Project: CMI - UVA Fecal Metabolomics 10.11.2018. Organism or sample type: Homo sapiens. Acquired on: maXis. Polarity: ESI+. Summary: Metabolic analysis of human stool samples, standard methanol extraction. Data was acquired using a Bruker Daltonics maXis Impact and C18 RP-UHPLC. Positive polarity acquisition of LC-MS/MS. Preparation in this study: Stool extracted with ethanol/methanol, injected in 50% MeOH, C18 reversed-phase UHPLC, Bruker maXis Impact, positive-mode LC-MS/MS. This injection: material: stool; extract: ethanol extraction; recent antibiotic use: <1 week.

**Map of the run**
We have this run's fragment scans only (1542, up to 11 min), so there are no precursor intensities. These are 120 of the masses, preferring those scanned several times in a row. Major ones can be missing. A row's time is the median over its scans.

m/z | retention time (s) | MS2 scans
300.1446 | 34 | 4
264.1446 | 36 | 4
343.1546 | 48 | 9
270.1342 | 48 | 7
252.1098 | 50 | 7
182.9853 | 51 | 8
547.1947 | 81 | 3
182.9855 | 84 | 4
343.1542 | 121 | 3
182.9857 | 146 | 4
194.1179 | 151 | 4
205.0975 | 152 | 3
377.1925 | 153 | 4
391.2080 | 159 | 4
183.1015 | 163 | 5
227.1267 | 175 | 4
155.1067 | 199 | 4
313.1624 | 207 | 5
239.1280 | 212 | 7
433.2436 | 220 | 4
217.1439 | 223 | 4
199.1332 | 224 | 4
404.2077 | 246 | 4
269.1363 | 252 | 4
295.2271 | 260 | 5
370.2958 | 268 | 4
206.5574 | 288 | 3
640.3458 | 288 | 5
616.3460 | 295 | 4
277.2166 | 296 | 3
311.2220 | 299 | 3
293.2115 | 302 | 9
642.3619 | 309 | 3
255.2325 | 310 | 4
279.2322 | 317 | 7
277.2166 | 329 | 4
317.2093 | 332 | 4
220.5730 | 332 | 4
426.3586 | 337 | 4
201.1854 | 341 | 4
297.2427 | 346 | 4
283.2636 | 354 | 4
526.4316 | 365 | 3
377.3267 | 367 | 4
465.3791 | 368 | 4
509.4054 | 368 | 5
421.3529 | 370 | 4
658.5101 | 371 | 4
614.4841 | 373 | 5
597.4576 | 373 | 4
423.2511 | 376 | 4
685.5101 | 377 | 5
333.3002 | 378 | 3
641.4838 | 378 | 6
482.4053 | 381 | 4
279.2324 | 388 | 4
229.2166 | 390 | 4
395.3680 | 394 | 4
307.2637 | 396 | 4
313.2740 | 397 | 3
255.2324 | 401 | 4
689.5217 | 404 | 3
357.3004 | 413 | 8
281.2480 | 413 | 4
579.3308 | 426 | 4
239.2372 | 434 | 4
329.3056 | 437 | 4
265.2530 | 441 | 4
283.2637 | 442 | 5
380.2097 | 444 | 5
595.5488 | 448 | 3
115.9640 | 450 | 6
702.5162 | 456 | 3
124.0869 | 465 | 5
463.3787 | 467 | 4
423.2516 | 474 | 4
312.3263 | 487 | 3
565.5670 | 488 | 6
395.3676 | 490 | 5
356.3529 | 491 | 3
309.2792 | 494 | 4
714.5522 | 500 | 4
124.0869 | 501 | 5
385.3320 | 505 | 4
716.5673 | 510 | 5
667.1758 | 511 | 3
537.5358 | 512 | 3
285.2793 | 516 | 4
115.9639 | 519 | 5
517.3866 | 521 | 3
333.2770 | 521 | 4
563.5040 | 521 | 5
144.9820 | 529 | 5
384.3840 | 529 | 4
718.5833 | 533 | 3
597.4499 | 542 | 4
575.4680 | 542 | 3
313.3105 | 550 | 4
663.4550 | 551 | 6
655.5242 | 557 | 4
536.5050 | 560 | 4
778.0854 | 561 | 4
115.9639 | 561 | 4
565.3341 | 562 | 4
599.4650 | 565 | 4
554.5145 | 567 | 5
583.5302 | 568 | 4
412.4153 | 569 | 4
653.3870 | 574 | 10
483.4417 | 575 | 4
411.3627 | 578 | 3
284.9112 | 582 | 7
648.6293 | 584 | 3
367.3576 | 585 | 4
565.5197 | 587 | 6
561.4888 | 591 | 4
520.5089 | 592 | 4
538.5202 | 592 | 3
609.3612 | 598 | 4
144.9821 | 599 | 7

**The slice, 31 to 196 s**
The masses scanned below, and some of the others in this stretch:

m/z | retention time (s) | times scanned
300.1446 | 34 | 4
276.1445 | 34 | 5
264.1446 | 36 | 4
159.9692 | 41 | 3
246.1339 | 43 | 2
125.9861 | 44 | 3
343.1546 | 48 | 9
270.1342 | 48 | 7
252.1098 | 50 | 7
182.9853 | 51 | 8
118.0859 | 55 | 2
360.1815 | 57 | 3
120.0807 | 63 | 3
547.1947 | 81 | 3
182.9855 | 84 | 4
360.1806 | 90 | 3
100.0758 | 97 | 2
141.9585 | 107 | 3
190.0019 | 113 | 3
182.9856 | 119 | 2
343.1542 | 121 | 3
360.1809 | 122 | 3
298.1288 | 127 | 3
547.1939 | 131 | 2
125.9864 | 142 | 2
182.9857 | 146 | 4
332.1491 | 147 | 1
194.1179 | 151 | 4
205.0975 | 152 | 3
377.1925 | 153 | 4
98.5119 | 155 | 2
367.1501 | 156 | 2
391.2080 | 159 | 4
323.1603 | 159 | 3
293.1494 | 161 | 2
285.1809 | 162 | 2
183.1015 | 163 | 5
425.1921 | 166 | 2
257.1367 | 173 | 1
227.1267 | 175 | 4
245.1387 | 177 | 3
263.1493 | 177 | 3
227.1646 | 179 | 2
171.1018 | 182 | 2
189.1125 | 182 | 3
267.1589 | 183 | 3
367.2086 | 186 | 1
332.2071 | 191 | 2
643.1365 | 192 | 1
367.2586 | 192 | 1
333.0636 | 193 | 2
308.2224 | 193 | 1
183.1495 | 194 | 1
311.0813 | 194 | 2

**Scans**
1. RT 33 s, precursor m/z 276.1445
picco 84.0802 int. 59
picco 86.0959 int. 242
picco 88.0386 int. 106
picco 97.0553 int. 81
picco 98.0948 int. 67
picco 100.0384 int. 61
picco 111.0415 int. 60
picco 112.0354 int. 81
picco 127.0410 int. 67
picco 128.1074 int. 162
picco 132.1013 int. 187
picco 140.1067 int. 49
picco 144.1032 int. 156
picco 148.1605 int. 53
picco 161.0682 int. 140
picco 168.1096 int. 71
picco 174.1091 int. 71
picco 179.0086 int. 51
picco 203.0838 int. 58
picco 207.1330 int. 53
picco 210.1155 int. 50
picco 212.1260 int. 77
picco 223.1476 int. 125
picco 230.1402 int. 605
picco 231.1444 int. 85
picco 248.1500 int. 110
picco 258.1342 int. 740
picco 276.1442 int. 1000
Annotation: Composition C12H22NO6+; not identified further. Estimated probability 0.98. Class: Carboxylic acids and derivatives.
Fragment ions:
- 276.1442 = C12H22NO6+ (precursor)
- 258.1342 = C12H20NO5+ (loss of H2O)
- 248.1500 = C11H22NO5+ (loss of CO)
- 140.1067 = C8H14NO+
- 132.1013 = C6H14NO2+
- 128.1074 = C7H14NO+
- 100.0384 = C4H6NO2+
- 88.0386 = C3H6NO2+
- 86.0959 = C5H12N+
- 84.0802 = C5H10N+

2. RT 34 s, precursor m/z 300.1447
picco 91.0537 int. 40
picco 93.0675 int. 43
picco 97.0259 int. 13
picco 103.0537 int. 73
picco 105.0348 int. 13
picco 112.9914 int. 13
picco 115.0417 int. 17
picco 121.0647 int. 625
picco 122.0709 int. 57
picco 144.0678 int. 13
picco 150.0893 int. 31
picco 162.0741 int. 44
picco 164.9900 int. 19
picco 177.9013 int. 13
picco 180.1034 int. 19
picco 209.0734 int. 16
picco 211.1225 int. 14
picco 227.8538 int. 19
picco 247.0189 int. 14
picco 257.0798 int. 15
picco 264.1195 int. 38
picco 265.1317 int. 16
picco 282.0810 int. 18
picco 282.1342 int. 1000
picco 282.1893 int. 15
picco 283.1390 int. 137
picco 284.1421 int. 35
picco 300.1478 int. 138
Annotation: Likely formula C14H21NO6 ([M+H]+, ion C14H22NO6+). Estimated probability 0.99.
Ranked candidates for C14H21NO6 [M+H]+:
- Oc1ccc(CCNCC2(O)OCC(O)C(O)C2O)cc1 (in silico) (0.06)
- OCC1OC(O)(CNCCc2ccc(O)cc2)C(O)C1O (in silico) (0.05)
- none of these (0.89)
Fragment ions:
- 282.1342 = C14H20NO5+ (loss of H2O)
- 121.0647 = C8H9O+
- 103.0537 = C8H7+

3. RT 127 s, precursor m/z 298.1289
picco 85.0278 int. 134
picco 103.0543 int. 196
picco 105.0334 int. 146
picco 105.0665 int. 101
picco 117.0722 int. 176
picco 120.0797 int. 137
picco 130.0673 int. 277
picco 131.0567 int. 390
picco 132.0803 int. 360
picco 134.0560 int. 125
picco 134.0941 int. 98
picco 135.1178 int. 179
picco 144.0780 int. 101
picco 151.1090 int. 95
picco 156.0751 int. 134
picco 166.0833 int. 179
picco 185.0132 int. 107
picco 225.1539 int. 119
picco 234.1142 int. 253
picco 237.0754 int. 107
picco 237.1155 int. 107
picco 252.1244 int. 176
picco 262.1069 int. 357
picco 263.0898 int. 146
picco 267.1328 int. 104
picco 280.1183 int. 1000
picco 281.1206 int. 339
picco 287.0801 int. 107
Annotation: Composition C14H20NO6+; not identified further. Estimated probability 0.98.
Fragment ions:
- 280.1183 = C14H18NO5+ (loss of H2O)
- 262.1069 = C14H16NO4+ (loss of 2 H2O)
- 237.0754 = C12H13O5+ (loss of C2H7NO)
- 132.0803 = C9H10N+
- 105.0334 = C7H5O+
- 103.0543 = C8H7+
- 85.0278 = C4H5O2+

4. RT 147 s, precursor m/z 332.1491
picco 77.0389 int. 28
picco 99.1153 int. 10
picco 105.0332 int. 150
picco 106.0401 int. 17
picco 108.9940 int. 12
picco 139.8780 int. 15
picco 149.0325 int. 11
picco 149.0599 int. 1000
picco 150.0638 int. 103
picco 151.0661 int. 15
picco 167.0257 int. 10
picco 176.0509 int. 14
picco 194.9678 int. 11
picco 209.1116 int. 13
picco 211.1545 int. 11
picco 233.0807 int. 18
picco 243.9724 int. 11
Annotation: [M+NH4]+ of C18H18O5: Diethylene glycol dibenzoate, O=C(OCCOCCOC(=O)c1ccccc1)c1ccccc1. Estimated probability 0.97. Class: Benzene and substituted derivatives.
Ranked candidates for C18H18O5 [M+NH4]+:
- Diethylene glycol dibenzoate, O=C(OCCOCCOC(=O)c1ccccc1)c1ccccc1 (0.97)
- none of these (0.03)
Fragment ions:
- 149.0599 = C9H9O2+
- 105.0332 = C7H5O+ benzoyl

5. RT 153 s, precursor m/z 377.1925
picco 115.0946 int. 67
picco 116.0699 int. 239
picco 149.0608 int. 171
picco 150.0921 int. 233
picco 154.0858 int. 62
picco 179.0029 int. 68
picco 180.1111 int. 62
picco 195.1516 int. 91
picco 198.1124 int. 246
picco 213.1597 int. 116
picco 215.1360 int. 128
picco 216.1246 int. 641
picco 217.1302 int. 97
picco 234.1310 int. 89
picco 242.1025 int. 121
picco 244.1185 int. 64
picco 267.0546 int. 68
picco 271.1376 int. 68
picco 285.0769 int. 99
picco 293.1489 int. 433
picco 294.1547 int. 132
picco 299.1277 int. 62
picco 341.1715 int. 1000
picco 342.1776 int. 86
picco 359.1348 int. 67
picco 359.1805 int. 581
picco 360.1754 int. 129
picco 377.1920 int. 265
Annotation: Likely formula C16H28N2O8 ([M+H]+, ion C16H29N2O8+). Estimated probability 0.93. Class: Carboxylic acids and derivatives.
Ranked candidates for C16H28N2O8 [M+H]+:
- CC(C)C(NCC(=O)C(O)C(O)C(O)CO)C(=O)N1CCCC1C(=O)O (in silico) (0.11)
- none of these (0.89)
Fragment ions:
- 377.1920 = C16H29N2O8+ (precursor)
- 359.1805 = C16H27N2O7+ (loss of H2O)
- 341.1715 = C16H25N2O6+ (loss of 2 H2O)
- 293.1489 = C15H21N2O4+
- 244.1185 = C11H18NO5+
- 242.1025 = C11H16NO5+
- 213.1597 = C11H21N2O2+
- 198.1124 = C10H16NO3+
- 154.0858 = C8H12NO2+
- 150.0921 = C9H12NO+
- 116.0699 = C5H10NO2+

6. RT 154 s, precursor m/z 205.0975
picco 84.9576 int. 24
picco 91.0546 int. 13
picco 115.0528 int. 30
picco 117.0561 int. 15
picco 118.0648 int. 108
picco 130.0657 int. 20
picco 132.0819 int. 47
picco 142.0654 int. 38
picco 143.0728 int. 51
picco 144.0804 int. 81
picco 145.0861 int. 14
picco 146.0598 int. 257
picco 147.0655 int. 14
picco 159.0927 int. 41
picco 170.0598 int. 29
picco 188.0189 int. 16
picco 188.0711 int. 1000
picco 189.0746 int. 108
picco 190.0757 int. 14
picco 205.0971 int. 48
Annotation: Neutral formula C11H12N2O2 ([M+H]+); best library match Tryptophan, SMILES NC(Cc1c[nH]c2ccccc12)C(=O)O. The spectrum does not separate it from O=C(O)CNCc1c[nH]c2ccccc12. Class: Organoheterocyclic compounds / Indoles and derivatives.
Fragment ions:
- 205.0971 = C11H13N2O2+ (precursor)
- 188.0711 = C11H10NO2+ (loss of NH3)
- 170.0598 = C11H8NO+ (loss of H2O + NH3)
- 146.0598 = C9H8NO+ (loss of C2H5NO)
- 144.0804 = C10H10N+ (loss of CH3NO2)
- 142.0654 = C10H8N+ (loss of CH5NO2)
- 130.0657 = C9H8N+ (loss of C2H5NO2)
- 118.0648 = C8H8N+ (loss of C3H5NO2)
- 91.0546 = C7H7+

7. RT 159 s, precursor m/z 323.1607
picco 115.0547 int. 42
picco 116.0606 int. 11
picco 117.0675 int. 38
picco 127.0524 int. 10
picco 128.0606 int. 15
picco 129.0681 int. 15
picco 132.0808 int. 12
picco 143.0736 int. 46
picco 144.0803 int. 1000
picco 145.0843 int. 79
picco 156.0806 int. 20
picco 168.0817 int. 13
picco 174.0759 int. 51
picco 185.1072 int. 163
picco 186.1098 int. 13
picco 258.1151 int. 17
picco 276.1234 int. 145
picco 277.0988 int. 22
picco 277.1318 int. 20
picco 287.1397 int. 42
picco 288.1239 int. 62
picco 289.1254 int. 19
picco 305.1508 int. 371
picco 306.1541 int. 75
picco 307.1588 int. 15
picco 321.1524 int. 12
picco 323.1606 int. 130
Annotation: Likely formula C16H22N2O5 ([M+H]+, ion C16H23N2O5+). Estimated probability 0.96.
Ranked candidates for C16H22N2O5 [M+H]+:
- OCC1OC(O)C(NCCc2c[nH]c3ccccc23)C(O)C1O (in silico) (0.07)
- NCCc1cn(C2OC(CO)C(O)C(O)C2O)c2ccccc12 (0.06)
- OCC1OC(NCCc2c[nH]c3ccccc23)C(O)C(O)C1O (in silico) (0.03)
- none of these (0.84)
Fragment ions:
- 323.1606 = C16H23N2O5+ (precursor)
- 288.1239 = C16H18NO4+ (loss of H2O + NH3)
- 287.1397 = C16H19N2O3+ (loss of 2 H2O)
- 276.1234 = C15H18NO4+ (loss of CH5NO)
- 185.1072 = C12H13N2+
- 174.0759 = C7H12NO4+
- 144.0803 = C10H10N+
- 115.0547 = C9H7+

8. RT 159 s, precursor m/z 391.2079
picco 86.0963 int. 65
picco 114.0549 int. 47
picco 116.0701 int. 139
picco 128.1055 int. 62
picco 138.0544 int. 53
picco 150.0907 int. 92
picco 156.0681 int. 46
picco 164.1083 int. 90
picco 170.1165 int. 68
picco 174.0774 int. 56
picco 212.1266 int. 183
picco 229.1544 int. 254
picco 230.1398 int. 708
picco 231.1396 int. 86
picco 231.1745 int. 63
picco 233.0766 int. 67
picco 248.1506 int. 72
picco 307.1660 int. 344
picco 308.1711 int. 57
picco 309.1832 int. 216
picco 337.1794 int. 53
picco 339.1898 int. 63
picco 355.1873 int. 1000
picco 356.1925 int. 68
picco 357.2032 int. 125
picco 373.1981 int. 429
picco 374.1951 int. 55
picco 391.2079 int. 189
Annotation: Likely formula C17H30N2O8 ([M+H]+, ion C17H31N2O8+). Estimated probability 0.90. Class: Carboxylic acids and derivatives.
Ranked candidates for C17H30N2O8 [M+H]+:
- CC(C)CC(NCC(=O)C(O)C(O)C(O)CO)C(=O)N1CCCC1C(=O)O (in silico) (0.17)
- CCC(C)C(NCC(=O)C(O)C(O)C(O)CO)C(=O)N1CCCC1C(=O)O (in silico) (0.03)
- none of these (0.80)
Fragment ions:
- 391.2079 = C17H31N2O8+ (precursor)
- 355.1873 = C17H27N2O6+ (loss of 2 H2O)
- 307.1660 = C16H23N2O4+
- 233.0766 = C8H13N2O6+
- 231.1745 = C16H23O+
- 229.1544 = C11H21N2O3+
- 150.0907 = C9H12NO+
- 138.0544 = C7H8NO2+
- 116.0701 = C5H10NO2+
- 114.0549 = C5H8NO2+
- 86.0963 = C5H12N+

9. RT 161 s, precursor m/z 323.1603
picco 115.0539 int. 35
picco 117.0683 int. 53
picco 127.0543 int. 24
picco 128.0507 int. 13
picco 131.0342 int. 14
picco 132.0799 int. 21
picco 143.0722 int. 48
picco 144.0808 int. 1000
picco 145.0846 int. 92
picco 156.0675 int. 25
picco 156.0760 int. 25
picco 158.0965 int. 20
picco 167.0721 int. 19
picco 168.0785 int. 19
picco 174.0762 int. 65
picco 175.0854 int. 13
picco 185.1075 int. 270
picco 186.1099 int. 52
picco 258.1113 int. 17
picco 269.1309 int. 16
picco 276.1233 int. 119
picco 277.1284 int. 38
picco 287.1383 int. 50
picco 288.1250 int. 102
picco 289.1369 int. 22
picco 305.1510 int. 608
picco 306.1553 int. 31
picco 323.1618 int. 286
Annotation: Likely formula C16H22N2O5 ([M+H]+, ion C16H23N2O5+). Estimated probability 0.95.
Ranked candidates for C16H22N2O5 [M+H]+:
- OCC1OC(O)C(NCCc2c[nH]c3ccccc23)C(O)C1O (in silico) (0.07)
- NCCc1cn(C2OC(CO)C(O)C(O)C2O)c2ccccc12 (0.06)
- OCC1OC(NCCc2c[nH]c3ccccc23)C(O)C(O)C1O (in silico) (0.03)
- none of these (0.84)
Fragment ions:
- 323.1618 = C16H23N2O5+ (precursor)
- 287.1383 = C16H19N2O3+ (loss of 2 H2O)
- 276.1233 = C15H18NO4+ (loss of CH5NO)
- 185.1075 = C12H13N2+
- 174.0762 = C7H12NO4+
- 144.0808 = C10H10N+

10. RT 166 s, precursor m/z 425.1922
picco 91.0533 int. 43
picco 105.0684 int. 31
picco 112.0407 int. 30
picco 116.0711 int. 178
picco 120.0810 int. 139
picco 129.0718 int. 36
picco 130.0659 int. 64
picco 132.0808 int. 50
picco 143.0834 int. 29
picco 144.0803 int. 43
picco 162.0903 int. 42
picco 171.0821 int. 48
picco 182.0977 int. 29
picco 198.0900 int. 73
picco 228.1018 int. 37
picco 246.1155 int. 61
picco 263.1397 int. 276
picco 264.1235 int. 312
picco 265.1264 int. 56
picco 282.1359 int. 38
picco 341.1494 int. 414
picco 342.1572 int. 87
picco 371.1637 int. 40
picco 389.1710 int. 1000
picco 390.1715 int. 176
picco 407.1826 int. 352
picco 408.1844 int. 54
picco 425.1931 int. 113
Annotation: Likely formula C20H28N2O8 ([M+H]+, ion C20H29N2O8+). Estimated probability 0.97. Class: Carboxylic acids and derivatives.
Ranked candidates for C20H28N2O8 [M+H]+:
- O=C(CNC(Cc1ccccc1)C(=O)N1CCCC1C(=O)O)C(O)C(O)C(O)CO (in silico) (0.11)
- O=C(O)C1CCCN1C(=O)C(Cc1ccccc1)NCC1(O)OC(CO)C(O)C1O (in silico) (0.04)
- none of these (0.85)
Fragment ions:
- 425.1931 = C20H29N2O8+ (precursor)
- 389.1710 = C20H25N2O6+ (loss of 2 H2O)
- 341.1494 = C19H21N2O4+
- 264.1235 = C14H18NO4+
- 263.1397 = C14H19N2O3+
- 144.0803 = C10H10N+
- 132.0808 = C9H10N+
- 130.0659 = C9H8N+
- 120.0810 = C8H10N+
- 116.0711 = C5H10NO2+
- 91.0533 = C7H7+

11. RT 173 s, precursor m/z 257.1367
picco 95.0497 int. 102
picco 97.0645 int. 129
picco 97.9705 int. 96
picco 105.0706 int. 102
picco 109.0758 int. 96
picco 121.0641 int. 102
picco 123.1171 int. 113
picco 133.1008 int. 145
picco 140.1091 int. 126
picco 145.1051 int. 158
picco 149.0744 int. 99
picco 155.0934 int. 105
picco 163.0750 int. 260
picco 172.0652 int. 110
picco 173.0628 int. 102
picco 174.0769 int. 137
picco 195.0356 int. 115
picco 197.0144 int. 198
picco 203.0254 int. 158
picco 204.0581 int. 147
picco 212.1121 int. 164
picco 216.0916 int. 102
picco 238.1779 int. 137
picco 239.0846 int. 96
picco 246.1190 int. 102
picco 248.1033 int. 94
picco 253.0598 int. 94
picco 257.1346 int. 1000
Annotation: Tentative composition C11H22NaO5+. This ion alone may not settle the call.

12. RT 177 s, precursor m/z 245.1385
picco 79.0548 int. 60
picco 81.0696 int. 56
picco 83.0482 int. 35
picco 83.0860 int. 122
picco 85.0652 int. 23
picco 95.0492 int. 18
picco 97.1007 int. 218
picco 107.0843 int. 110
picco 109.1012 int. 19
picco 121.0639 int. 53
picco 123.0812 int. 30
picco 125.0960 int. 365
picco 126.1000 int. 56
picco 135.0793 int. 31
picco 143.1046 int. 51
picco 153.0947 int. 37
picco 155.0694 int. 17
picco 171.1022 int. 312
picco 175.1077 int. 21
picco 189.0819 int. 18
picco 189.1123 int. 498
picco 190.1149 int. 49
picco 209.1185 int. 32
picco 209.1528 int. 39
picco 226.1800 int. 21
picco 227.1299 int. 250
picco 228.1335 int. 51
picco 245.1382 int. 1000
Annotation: Composition C12H21O5+; not identified further. Estimated probability 0.99.
Fragment ions:
- 245.1382 = C12H21O5+ (precursor)
- 189.1123 = C9H17O4+ (loss of C3H4O)
- 171.1022 = C9H15O3+ (loss of C3H6O2)
- 125.0960 = C8H13O+
- 123.0812 = C8H11O+
- 121.0639 = C8H9O+
- 97.1007 = C7H13+
- 85.0652 = C5H9O+
- 83.0860 = C6H11+
- 83.0482 = C5H7O+
- 81.0696 = C6H9+
- 79.0548 = C6H7+

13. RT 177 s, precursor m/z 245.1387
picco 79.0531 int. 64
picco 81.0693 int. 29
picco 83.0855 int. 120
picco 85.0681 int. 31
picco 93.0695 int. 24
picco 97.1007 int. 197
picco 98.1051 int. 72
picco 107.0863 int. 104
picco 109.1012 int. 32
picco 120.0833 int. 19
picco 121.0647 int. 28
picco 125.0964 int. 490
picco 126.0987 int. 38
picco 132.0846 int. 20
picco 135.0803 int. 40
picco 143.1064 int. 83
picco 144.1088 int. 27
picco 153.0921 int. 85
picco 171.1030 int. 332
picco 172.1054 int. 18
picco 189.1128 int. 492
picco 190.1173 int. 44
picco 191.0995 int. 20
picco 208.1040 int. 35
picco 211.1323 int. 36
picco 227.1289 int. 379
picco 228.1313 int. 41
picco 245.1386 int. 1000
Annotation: Composition C12H21O5+; not identified further. Estimated probability 0.99.
Fragment ions:
- 245.1386 = C12H21O5+ (precursor)
- 189.1128 = C9H17O4+ (loss of C3H4O)
- 143.1064 = C8H15O2+
- 135.0803 = C9H11O+
- 125.0964 = C8H13O+
- 121.0647 = C8H9O+
- 109.1012 = C8H13+
- 107.0863 = C8H11+
- 97.1007 = C7H13+
- 93.0695 = C7H9+
- 83.0855 = C6H11+
- 81.0693 = C6H9+

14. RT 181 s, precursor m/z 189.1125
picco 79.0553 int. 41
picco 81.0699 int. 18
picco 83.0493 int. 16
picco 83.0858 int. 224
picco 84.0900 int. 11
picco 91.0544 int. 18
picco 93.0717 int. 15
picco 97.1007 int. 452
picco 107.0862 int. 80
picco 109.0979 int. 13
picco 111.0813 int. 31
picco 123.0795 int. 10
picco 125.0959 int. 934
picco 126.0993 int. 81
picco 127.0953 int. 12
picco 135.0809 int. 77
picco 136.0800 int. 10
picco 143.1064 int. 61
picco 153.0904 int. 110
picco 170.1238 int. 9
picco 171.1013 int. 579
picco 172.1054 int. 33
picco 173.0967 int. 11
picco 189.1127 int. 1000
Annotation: Putatively Azelaic acid (C9H16O4, [M+H]+): O=C(O)CCCCCCCC(=O)O Shorthand FA 9:1;O2. Belongs to Fatty Acyls.
Fragment ions:
- 189.1127 = C9H17O4+ (precursor)
- 171.1013 = C9H15O3+ (loss of H2O)
- 153.0904 = C9H13O2+ (loss of 2 H2O)
- 143.1064 = C8H15O2+ (loss of CH2O2)
- 135.0809 = C9H11O+ (loss of 3 H2O)
- 125.0959 = C8H13O+ (loss of CH2O2 + H2O)
- 107.0862 = C8H11+
- 97.1007 = C7H13+ (loss of C2H4O4)
- 83.0858 = C6H11+

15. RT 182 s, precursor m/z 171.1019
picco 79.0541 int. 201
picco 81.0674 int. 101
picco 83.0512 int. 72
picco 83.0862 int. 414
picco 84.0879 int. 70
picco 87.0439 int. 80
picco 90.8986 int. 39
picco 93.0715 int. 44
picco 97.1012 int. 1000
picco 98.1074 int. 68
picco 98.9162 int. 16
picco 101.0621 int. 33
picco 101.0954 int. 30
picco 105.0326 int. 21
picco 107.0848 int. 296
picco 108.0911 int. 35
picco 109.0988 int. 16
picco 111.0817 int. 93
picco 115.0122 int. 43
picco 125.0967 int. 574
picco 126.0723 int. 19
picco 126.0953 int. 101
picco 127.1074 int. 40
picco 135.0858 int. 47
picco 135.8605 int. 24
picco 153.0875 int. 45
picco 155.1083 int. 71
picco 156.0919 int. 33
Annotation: Comes out with scan 14, and the two masses fit one molecule, C9H16O4, as [M+H]+ there and [M+H-H2O]+ here. That would make the ion C9H15O3+.
Ranked candidates for C9H14O3 [M+H]+:
- 3-butyl-3-methyloxolane-2,5-dione, CCCCC1(C)CC(=O)OC1=O (0.06)
- 4-butyloxane-2,6-dione, CCCCC1CC(=O)OC(=O)C1 (0.04)
- none of these (0.90)
Fragment ions:
- 125.0967 = C8H13O+ (loss of CH2O2)
- 107.0848 = C8H11+ (loss of CH2O2 + H2O)
- 97.1012 = C7H13+ (loss of C2H2O3)
- 87.0439 = C4H7O2+ (loss of C5H8O)
- 83.0862 = C6H11+ (loss of C3H4O3)
- 79.0541 = C6H7+ (loss of C3H8O3)

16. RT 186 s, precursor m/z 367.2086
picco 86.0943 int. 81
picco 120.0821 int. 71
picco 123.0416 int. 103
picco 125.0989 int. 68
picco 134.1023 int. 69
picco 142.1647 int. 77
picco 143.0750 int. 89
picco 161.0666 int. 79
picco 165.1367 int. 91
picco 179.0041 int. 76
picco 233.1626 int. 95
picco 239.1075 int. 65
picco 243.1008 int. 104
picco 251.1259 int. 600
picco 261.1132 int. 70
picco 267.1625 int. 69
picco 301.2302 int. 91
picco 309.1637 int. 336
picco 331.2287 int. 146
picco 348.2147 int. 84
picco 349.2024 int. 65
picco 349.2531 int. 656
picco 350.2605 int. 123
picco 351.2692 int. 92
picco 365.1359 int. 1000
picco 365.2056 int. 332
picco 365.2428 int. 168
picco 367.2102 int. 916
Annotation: Tentative composition C18H32NaO6+. This scan alone may not settle the call.

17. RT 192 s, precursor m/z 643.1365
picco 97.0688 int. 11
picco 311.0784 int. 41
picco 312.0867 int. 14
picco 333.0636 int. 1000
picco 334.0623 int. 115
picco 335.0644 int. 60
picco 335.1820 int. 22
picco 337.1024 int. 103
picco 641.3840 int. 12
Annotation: Composition C24H28N8NaO8S2+; not identified further. Estimated probability 0.98.

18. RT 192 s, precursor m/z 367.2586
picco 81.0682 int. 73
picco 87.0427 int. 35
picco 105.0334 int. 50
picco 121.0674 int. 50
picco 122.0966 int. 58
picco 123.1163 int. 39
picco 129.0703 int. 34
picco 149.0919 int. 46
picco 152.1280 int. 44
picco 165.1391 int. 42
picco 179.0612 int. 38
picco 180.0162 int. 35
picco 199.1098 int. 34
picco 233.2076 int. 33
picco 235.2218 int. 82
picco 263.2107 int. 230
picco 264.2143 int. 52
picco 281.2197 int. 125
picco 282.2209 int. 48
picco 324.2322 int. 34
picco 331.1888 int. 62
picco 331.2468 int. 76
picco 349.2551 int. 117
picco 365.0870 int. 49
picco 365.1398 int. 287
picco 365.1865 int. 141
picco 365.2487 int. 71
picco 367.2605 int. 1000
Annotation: Tentative composition C20H35N2O4+. This scan alone may not settle the call.

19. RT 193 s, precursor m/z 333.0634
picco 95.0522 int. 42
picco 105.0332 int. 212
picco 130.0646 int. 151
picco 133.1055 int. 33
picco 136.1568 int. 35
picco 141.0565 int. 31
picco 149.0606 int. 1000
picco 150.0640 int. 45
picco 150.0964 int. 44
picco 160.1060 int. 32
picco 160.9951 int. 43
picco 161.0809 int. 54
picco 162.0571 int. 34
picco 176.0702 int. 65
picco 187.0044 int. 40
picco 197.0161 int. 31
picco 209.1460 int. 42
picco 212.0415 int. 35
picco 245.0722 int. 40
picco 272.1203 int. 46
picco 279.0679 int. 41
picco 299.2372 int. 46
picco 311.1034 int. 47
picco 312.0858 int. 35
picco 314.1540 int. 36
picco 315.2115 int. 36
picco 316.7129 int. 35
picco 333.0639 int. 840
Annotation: [M+Na]+ of C12H14N4O4S; best candidate, uncertain: Sulfadimethoxine, COc1cc(NS(=O)(=O)c2ccc(N)cc2)nc(OC)n1. Estimated probability 0.54. Class: Benzene and substituted derivatives. This ion alone may not settle the call.
Fragment ions:
- 333.0639 = C12H14N4NaO4S+ (precursor)
- 245.0722 = C11H14N2NaOS+ (loss of CN2O3)
- 187.0044 = C6H4N4NaS+
- 176.0702 = C10H10NO2+
- 149.0606 = C9H9O2+
- 130.0646 = C9H8N+
- 105.0332 = C7H5O+

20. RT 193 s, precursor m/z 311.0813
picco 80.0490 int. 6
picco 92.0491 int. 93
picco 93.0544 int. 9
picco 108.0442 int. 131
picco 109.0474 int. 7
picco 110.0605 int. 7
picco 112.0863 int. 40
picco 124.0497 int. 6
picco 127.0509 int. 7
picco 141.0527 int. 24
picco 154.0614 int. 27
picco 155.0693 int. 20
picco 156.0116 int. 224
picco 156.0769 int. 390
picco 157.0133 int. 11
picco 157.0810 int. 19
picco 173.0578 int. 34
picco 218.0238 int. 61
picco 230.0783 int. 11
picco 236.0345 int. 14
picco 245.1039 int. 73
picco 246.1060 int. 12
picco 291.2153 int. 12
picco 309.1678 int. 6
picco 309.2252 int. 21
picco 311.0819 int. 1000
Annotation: Elutes with scan 19, and together they fit one molecule, C12H14N4O4S, as [M+Na]+ there and [M+H]+ here. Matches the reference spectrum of Sulfadimethoxine. Formula C12H14N4O4S, ion [M+H]+, structure COc1cc(NS(=O)(=O)c2ccc(N)cc2)nc(OC)n1. The isomer Sulfadoxine (COc1ncnc(NS(=O)(=O)c2ccc(N)cc2)c1OC) fits about as well. Compound class: Benzenoids / Benzene and substituted derivatives.
Fragment ions:
- 311.0819 = C12H15N4O4S+ (precursor)
- 245.1039 = C12H13N4O2+ (loss of H2O2S)
- 218.0238 = C6H8N3O4S+ (loss of C6H7N)
- 156.0769 = C6H10N3O2+
- 156.0116 = C6H6NO2S+
- 155.0693 = C8H11O3+
- 154.0614 = C6H8N3O2+
- 127.0509 = C5H7N2O2+
- 110.0605 = C6H8NO+
- 108.0442 = C6H6NO+
- 92.0491 = C6H6N+

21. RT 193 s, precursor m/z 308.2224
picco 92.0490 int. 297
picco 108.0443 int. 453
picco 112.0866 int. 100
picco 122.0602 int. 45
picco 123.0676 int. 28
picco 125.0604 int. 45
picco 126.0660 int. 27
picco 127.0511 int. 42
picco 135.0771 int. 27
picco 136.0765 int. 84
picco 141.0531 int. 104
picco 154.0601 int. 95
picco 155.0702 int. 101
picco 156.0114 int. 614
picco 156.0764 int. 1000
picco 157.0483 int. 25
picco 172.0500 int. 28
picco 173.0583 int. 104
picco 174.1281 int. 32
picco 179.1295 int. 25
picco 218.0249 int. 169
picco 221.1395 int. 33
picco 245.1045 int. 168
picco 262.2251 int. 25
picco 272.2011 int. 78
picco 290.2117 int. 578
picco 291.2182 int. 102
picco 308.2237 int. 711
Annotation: Likely formula C18H29NO3 ([M+H]+, ion C18H30NO3+).

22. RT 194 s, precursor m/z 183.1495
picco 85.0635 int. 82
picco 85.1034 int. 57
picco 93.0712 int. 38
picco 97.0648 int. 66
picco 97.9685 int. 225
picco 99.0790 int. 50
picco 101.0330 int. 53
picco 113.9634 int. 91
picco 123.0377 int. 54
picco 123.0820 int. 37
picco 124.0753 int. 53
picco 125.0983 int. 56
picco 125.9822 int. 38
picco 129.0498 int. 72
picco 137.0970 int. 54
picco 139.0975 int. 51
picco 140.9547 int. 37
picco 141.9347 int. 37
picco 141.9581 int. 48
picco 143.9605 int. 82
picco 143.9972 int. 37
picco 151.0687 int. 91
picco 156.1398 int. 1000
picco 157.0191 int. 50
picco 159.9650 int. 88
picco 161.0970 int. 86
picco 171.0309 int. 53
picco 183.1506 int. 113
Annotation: Composition C10H19N2O+; not identified further. This scan alone may not settle the call.

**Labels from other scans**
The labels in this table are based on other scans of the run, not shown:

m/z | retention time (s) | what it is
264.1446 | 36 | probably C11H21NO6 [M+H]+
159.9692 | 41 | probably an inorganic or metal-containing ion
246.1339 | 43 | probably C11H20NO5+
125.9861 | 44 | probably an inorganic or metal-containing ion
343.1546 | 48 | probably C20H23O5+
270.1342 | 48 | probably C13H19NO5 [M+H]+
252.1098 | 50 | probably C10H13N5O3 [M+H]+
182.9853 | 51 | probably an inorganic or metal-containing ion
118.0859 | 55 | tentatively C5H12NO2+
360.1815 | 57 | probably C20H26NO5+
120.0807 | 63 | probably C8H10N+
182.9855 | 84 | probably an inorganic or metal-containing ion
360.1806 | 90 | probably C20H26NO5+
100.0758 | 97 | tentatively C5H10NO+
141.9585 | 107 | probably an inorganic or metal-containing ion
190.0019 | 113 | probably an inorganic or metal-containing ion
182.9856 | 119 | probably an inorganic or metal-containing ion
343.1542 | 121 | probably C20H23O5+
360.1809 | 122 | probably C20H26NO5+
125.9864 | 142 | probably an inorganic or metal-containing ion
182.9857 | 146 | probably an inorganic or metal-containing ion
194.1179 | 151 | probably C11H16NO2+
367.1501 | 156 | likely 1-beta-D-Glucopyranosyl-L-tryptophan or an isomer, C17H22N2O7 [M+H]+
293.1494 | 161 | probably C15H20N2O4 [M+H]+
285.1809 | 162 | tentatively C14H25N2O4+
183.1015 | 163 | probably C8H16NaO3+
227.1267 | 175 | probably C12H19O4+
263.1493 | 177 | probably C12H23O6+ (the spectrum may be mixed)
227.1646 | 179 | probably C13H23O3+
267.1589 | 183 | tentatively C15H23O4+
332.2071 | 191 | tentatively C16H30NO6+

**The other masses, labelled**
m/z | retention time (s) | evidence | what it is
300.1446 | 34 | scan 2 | probably C14H21NO6 [M+H]+
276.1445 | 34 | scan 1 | C12H22NO6+
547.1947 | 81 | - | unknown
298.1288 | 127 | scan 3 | C14H20NO6+
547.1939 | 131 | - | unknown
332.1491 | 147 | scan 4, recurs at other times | Diethylene glycol dibenzoate, C18H18O5 [M+NH4]+, usually a lab contaminant (perhaps background, or a peak's tail)
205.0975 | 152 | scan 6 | putatively Tryptophan or an isomer, C11H12N2O2 [M+H]+
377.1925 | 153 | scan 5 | probably C16H28N2O8 [M+H]+
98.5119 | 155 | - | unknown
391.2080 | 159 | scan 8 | probably C17H30N2O8 [M+H]+
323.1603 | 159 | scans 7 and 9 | probably C16H22N2O5 [M+H]+
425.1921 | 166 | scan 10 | probably C20H28N2O8 [M+H]+
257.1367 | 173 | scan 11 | tentatively C11H22NaO5+
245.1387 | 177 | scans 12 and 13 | C12H21O5+
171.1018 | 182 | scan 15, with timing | probably [M+H-H2O]+ of the molecule that gives 189.1125 (putatively Azelaic acid)
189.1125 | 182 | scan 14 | putatively Azelaic acid, C9H16O4 [M+H]+
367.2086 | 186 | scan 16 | tentatively C18H32NaO6+
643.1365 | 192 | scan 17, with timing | probably [2M+Na]+ of the molecule that gives 311.0813 (putatively Sulfadimethoxine or an isomer), often an added standard
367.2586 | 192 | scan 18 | tentatively C20H35N2O4+
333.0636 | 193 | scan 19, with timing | probably [M+Na]+ of the molecule that gives 311.0813 (putatively Sulfadimethoxine or an isomer), often an added standard
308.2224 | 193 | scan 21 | probably C18H29NO3 [M+H]+
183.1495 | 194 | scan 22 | probably C10H19N2O+
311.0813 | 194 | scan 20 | putatively Sulfadimethoxine or an isomer, C12H14N4O4S [M+H]+, often an added standard

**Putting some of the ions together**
- At 182 s, 2 masses probably come from one molecule, putatively Azelaic acid (C9H16O4): 189.1125 [M+H]+ and 171.1018 [M+H-H2O]+.
- At 194 s, 3 masses probably come from one molecule, putatively Sulfadimethoxine or an isomer (C12H14N4O4S), often an added standard: 311.0813 [M+H]+, 333.0636 [M+Na]+ and 643.1365 [2M+Na]+.